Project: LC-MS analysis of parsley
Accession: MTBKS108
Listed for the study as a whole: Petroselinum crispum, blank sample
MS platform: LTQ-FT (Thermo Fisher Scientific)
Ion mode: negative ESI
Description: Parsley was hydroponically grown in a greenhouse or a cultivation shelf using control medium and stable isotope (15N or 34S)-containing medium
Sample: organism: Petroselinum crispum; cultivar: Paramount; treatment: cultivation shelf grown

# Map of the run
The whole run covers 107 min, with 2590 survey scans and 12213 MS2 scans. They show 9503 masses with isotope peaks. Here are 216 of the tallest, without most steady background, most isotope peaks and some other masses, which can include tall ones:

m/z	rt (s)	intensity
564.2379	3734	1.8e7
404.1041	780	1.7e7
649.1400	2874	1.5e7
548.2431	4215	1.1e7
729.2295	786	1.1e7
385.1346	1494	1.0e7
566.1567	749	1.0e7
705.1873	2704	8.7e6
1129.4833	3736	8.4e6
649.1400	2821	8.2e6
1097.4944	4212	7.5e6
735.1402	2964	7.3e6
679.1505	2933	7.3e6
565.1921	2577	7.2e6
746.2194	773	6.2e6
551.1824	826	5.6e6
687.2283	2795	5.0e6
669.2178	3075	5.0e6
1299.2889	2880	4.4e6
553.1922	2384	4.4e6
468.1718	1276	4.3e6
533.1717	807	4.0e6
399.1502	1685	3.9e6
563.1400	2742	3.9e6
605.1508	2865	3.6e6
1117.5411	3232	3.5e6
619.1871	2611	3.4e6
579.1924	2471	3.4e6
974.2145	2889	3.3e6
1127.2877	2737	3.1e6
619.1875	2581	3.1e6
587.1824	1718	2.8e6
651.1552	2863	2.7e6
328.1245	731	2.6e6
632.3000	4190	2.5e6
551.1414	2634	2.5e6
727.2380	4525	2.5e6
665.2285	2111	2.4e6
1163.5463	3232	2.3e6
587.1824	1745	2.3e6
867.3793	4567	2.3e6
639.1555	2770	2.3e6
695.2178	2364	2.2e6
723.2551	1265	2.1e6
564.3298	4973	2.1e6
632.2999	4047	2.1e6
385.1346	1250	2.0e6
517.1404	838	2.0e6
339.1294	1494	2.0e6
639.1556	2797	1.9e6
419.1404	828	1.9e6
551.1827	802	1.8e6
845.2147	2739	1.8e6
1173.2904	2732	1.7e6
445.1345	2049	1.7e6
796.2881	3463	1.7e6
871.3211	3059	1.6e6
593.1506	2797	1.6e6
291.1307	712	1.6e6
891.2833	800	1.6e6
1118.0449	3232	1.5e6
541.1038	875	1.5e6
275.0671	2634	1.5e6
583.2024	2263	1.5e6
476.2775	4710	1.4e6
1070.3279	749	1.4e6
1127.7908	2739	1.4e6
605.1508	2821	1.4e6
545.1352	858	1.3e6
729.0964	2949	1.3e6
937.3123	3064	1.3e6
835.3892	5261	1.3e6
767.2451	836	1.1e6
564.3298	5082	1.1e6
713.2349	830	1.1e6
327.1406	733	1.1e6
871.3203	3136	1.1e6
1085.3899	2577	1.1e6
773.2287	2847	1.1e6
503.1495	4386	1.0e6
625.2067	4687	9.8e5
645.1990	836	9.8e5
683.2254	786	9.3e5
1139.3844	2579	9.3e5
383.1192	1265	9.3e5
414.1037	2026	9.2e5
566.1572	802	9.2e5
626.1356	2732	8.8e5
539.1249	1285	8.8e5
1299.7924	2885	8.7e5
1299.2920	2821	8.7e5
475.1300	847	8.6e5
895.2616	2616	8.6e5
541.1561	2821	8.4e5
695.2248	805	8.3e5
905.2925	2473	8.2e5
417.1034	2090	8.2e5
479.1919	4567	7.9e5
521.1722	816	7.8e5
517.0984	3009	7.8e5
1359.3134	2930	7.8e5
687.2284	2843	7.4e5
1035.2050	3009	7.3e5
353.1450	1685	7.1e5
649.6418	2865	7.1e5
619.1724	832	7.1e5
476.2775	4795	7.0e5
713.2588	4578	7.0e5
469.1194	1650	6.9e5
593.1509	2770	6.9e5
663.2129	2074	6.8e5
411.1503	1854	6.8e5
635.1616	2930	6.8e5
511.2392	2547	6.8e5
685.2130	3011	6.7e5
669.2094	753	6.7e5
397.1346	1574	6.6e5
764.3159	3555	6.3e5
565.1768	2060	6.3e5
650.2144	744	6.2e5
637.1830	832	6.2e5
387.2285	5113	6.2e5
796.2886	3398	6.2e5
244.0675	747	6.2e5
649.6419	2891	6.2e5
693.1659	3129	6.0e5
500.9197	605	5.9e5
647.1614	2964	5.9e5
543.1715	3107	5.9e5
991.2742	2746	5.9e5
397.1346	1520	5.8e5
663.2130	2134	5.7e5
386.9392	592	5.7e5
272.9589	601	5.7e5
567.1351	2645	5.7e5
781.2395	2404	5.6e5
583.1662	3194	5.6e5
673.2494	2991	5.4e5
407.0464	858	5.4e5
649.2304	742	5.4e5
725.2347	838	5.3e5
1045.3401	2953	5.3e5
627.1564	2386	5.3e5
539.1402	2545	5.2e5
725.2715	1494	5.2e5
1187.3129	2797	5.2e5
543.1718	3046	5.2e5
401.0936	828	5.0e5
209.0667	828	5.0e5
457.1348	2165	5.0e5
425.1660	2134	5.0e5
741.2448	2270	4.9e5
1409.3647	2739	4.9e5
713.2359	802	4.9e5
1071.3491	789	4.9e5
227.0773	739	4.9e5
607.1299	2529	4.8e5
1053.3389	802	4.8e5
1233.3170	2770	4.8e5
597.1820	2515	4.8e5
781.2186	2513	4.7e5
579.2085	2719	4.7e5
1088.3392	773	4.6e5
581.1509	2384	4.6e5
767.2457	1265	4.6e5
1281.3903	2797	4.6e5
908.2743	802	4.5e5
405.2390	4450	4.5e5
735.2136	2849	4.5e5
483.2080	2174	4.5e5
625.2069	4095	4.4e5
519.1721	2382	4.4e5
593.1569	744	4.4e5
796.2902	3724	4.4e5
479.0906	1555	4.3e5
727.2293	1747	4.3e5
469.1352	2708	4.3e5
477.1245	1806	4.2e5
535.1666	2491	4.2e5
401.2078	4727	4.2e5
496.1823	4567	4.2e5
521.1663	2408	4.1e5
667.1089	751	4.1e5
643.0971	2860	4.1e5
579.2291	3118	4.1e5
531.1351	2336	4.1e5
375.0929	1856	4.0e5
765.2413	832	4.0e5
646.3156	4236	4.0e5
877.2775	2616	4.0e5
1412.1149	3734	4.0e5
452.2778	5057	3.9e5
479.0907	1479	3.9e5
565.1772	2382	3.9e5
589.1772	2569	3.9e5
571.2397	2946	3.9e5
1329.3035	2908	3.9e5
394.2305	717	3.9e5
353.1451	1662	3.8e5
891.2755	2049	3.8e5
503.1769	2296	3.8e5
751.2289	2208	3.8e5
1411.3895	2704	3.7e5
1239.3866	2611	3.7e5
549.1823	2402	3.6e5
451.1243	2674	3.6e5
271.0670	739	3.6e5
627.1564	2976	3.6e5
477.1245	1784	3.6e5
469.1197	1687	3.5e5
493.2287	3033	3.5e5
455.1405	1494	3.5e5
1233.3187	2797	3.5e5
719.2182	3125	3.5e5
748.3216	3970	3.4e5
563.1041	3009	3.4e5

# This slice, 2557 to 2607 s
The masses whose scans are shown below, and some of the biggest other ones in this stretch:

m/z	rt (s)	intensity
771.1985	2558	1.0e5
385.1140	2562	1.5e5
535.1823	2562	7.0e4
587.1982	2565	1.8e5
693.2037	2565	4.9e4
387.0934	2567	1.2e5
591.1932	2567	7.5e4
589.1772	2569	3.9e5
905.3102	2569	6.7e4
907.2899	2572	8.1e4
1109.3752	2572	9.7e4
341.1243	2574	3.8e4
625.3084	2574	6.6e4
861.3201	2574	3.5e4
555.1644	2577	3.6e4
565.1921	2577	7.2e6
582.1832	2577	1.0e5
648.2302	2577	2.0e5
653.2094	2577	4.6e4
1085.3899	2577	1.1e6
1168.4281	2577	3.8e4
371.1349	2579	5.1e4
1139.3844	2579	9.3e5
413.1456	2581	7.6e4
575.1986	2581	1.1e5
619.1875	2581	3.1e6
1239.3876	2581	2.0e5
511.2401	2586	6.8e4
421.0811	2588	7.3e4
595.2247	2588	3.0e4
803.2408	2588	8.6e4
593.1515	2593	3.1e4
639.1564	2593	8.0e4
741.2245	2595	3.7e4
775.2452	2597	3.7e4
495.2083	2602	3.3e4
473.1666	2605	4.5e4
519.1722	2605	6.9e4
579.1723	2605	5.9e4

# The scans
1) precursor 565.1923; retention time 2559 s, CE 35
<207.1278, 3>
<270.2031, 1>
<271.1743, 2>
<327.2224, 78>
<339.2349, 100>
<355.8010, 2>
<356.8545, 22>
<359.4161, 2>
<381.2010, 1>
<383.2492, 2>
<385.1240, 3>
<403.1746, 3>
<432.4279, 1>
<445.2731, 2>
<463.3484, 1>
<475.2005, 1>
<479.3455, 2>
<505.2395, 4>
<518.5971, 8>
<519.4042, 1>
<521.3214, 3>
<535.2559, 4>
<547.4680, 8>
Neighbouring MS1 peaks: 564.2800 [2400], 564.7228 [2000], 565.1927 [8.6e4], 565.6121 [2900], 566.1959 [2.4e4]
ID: Ion formula probably C27H33O13-. A better scan would help confirm this.

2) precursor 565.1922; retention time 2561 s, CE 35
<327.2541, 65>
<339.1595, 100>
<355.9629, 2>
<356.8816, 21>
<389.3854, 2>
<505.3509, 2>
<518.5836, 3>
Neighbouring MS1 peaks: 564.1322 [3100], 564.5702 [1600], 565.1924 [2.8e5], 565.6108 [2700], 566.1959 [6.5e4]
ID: Ion formula probably C27H33O13-.
Annotated peaks: 339.1595 C21H23O4-

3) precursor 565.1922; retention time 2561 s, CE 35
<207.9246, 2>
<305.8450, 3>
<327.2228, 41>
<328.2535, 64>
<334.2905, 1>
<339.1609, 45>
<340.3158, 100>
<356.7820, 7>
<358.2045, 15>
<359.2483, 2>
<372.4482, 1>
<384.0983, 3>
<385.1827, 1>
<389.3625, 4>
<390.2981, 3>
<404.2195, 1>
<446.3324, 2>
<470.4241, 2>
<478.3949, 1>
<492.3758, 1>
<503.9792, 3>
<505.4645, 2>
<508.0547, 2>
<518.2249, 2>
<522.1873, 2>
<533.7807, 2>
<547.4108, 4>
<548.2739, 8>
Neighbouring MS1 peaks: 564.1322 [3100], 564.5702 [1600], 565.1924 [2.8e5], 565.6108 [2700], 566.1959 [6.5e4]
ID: Ion formula probably C27H33O13-. A better scan would help confirm this. Some main peaks are unassigned, so the spectrum may be mixed.

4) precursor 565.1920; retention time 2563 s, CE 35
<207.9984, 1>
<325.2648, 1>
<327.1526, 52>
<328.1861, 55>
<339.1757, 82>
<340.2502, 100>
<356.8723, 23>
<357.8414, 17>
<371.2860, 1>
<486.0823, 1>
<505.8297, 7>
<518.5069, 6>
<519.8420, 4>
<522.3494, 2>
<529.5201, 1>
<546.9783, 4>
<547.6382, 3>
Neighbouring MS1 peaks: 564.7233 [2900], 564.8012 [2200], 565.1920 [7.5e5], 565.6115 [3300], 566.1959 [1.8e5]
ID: Ion formula probably C27H33O13-. A better scan would help confirm this.

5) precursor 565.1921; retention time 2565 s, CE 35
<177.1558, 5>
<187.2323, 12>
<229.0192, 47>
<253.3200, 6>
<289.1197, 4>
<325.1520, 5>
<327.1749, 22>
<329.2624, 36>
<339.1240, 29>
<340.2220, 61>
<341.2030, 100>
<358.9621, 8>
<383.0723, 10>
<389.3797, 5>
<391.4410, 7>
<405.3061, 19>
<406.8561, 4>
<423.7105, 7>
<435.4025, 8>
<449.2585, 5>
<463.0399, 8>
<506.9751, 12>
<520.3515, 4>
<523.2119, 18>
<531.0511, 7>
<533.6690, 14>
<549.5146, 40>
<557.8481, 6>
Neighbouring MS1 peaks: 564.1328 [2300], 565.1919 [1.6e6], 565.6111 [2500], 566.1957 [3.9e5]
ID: Ion formula probably C27H33O13-. A better scan would help confirm this. Some main peaks are unassigned, so the spectrum may be mixed.

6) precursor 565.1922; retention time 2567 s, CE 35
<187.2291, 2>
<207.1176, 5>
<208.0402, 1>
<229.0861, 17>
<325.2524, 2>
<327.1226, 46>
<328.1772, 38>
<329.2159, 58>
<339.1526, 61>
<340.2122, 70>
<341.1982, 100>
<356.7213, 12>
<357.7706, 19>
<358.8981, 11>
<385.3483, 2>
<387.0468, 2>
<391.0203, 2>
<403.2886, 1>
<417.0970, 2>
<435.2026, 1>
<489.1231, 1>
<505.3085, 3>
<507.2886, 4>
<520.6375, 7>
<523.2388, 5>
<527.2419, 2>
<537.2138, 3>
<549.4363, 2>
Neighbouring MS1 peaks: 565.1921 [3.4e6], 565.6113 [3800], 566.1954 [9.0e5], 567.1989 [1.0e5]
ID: Ion formula C27H33O13-; adduct and structure open. A better scan would help confirm this.

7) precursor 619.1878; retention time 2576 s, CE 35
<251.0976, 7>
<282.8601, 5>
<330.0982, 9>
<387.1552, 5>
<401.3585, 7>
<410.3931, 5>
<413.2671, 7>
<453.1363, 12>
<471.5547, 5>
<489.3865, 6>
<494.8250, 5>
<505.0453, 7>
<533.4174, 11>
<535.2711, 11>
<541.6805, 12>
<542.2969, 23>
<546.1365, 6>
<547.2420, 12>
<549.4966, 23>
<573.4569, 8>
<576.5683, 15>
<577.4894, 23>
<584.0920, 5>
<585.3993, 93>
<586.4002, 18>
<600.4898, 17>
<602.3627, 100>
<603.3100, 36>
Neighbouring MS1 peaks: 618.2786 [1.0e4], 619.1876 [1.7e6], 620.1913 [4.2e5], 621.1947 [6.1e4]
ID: Ion formula probably C26H35O17-. Some main peaks are unassigned, so the spectrum may be mixed.

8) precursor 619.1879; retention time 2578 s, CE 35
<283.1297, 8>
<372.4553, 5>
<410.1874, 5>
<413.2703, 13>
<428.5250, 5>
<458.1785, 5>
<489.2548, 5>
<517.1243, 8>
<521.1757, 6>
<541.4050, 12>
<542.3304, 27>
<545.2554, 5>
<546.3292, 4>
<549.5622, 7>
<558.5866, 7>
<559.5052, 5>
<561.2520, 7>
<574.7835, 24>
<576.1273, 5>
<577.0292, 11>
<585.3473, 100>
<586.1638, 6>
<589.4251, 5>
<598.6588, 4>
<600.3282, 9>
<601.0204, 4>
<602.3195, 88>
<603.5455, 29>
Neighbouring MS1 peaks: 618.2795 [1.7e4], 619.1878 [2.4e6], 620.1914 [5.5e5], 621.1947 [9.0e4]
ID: Ion formula probably C26H35O17-. A better scan would help confirm this. Some main peaks are unassigned, so the spectrum may be mixed.

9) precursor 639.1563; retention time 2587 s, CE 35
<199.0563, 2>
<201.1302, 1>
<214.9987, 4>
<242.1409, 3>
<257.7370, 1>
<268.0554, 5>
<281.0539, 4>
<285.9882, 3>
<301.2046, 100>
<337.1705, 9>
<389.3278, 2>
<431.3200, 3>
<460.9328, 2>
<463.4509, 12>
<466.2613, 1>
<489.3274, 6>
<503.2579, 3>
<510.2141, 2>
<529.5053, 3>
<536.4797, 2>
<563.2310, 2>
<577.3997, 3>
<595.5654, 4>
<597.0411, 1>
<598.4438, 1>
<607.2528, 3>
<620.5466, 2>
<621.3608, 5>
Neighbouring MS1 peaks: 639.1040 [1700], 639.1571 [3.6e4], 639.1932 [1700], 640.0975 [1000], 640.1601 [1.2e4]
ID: Ion formula probably C28H31O17-. A better scan would help confirm this.

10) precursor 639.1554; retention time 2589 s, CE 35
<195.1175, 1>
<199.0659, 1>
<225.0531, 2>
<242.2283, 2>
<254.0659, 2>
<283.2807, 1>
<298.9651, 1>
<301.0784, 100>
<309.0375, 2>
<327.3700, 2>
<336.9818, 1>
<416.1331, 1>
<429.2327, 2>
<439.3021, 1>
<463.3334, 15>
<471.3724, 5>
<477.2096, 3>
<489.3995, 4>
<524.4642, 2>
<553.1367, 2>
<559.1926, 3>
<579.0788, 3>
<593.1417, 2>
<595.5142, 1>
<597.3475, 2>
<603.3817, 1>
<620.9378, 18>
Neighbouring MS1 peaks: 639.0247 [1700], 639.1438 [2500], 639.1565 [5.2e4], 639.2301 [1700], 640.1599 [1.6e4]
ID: Ion formula C28H31O17-; adduct and structure open.
Annotated peaks: 301.0784 C9H17O11-

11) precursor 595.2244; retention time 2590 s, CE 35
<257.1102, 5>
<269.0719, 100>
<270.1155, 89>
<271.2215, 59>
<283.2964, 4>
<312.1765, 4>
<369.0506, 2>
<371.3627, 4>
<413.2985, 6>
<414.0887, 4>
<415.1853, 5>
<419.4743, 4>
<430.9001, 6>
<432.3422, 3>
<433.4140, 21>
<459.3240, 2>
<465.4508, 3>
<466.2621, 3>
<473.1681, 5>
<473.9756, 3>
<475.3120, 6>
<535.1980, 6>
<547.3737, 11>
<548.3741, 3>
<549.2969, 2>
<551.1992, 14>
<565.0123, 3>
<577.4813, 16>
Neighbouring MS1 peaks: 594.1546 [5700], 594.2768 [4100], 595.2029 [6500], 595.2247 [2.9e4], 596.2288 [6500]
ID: Formula only (level 4): ion C33H34F3N2O3S-; adduct uncertain.
Annotated peaks: 270.1155 C11H19F3NOS-; 473.1681 C28H23F2N2O3-; 551.1992 C31H30F3N2O2S-

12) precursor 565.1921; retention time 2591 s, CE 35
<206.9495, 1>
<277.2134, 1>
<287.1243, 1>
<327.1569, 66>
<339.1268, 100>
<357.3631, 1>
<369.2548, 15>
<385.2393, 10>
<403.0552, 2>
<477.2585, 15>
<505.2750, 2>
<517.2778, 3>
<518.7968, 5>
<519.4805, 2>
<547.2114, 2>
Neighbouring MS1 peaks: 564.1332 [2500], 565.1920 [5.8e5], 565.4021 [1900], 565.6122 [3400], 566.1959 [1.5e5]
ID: Ion formula probably C27H33O13-. A better scan would help confirm this.

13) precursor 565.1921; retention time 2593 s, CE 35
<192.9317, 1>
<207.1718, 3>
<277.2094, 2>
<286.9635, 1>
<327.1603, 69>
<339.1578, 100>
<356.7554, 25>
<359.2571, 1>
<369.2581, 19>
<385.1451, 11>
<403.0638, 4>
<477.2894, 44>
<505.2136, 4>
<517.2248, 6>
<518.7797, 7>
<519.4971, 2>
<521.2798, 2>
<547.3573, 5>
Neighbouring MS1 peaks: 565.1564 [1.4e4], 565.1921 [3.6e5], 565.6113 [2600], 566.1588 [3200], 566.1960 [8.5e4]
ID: Ion formula probably C27H33O13-. A better scan would help confirm this.

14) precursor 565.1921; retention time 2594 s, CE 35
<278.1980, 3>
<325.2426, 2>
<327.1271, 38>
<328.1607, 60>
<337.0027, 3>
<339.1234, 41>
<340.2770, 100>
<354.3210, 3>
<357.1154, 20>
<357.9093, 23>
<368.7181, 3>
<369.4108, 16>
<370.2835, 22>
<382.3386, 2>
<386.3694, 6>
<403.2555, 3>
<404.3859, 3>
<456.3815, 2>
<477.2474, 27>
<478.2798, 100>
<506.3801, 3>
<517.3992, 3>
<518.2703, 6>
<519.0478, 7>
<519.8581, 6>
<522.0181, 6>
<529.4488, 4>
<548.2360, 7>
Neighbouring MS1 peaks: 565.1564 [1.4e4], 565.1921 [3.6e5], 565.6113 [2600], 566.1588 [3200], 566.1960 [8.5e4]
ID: Ion formula probably C27H33O13-. Some main peaks are unassigned, so the spectrum may be mixed.

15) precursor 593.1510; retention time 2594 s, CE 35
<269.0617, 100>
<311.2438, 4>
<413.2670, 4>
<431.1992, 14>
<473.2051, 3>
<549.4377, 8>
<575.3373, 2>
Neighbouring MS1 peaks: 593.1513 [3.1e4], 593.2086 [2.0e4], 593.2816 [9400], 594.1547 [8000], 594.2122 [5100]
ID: Ion formula probably C27H29O15-. A better scan would help confirm this. The spectrum may be mixed.
Candidates for C27H30O15 [M-H]-, with the chance of each: Oroxin B, O=c1cc(-c2ccccc2)oc2cc(OC3OC(COC4OC(CO)C(O)C(O)C4O)C(O)C(O)C3O)c(O)c(O)c12: 11%; Apigenin 7-O-glucosylglucoside, O=c1cc(-c2ccc(O)cc2)oc2cc(OC3OC(CO)C(OC4OC(CO)C(O)C(O)C4O)C(O)C3O)cc(O)c12: 6%; Apigenin 7-allosyl-(1->2)-glucoside, O=c1cc(-c2ccc(O)cc2)oc2cc(OC3OC(CO)C(O)C(O)C3OC3OC(CO)C(O)C(O)C3O)cc(O)c12: 6%; apigenin-7-O-gentiobioside, O=c1cc(-c2ccc(O)cc2)oc2cc(OC3OC(COC4OC(CO)C(O)C(O)C4O)C(O)C(O)C3O)cc(O)c12: 3%; O=c1cc(-c2ccccc2)oc2cc(OC3OC(CO)C(OC4OC(CO)C(O)C(O)C4O)C(O)C3O)c(O)c(O)c12: 3%; none of these: 71%

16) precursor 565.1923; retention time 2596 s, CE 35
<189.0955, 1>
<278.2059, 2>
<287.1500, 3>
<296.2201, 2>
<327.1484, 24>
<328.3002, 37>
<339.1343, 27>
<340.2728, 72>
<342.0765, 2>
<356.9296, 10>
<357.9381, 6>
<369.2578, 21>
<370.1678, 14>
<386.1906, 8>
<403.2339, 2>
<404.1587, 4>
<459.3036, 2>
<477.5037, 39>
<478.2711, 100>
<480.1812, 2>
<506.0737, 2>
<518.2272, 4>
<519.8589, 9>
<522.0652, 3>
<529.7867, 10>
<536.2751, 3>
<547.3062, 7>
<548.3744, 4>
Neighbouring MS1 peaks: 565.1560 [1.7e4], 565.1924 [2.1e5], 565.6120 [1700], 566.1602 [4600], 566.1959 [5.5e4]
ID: Ion formula probably C27H33O13-. A better scan would help confirm this. Some main peaks are unassigned, so the spectrum may be mixed.

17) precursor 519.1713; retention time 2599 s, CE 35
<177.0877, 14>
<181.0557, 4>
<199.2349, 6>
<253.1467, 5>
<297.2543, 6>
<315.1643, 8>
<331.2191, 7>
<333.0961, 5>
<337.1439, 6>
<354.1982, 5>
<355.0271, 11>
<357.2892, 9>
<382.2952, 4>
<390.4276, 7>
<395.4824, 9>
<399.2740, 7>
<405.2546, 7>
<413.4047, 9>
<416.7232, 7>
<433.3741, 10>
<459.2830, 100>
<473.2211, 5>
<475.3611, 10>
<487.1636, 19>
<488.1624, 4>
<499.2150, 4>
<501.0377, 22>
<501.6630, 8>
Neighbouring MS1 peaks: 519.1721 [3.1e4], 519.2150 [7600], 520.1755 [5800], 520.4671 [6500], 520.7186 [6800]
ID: Ion formula probably C22H31O14-. Some main peaks are unassigned, so the spectrum may be mixed. The spectrum may be mixed.

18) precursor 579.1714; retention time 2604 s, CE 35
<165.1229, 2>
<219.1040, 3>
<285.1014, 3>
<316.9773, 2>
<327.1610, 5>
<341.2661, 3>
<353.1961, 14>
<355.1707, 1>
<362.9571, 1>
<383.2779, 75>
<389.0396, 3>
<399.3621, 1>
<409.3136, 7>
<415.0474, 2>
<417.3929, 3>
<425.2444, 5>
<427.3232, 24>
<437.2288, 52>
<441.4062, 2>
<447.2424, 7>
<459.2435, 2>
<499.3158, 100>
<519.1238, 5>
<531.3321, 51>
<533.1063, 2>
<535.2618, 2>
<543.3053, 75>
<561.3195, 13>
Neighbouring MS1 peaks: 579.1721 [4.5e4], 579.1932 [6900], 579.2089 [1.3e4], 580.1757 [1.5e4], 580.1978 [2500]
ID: Ion formula probably C27H31O14-. Some main peaks are unassigned, so the spectrum may be mixed.

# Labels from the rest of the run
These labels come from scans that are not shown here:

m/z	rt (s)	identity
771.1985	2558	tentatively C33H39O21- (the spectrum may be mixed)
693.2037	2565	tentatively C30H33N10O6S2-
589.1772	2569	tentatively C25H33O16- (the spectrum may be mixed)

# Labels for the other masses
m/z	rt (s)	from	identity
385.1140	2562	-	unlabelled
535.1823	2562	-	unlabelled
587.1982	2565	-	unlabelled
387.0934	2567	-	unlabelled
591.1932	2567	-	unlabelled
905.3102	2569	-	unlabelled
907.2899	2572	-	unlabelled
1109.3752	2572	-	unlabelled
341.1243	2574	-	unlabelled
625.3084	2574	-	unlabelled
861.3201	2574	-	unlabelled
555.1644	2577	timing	probably [M+Cl]- of the molecule that gives 565.1921 (tentatively C26H32O11)
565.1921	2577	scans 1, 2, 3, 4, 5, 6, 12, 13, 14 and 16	tentatively C27H33O13-, which with 555.1644 and 582.1832 fits [M+HCOO]- of C26H32O11
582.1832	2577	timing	probably [M+NO3]- of the molecule that gives 565.1921 (tentatively C26H32O11)
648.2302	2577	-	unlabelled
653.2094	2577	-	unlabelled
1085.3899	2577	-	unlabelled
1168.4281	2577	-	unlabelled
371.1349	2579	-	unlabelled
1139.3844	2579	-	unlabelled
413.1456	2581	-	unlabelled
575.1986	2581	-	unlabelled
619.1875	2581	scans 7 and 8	tentatively C26H35O17- (the spectrum may be mixed)
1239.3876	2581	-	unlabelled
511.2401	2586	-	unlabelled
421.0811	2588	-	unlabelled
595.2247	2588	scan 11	C33H34F3N2O3S-
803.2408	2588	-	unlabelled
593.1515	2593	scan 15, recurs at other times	tentatively C27H29O15- (the spectrum may be mixed) (perhaps background, or a peak's tail)
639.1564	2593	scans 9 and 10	tentatively C28H31O17-
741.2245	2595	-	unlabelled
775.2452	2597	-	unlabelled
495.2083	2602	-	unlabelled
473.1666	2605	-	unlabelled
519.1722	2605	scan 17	tentatively C22H31O14- (the spectrum may be mixed)
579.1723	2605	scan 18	tentatively C27H31O14- (the spectrum may be mixed)

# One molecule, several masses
- At 2577 s, 3 masses probably come from one molecule, C26H32O11: 565.1921 [M+HCOO]-, 555.1644 [M+Cl]- and 582.1832 [M+NO3]-.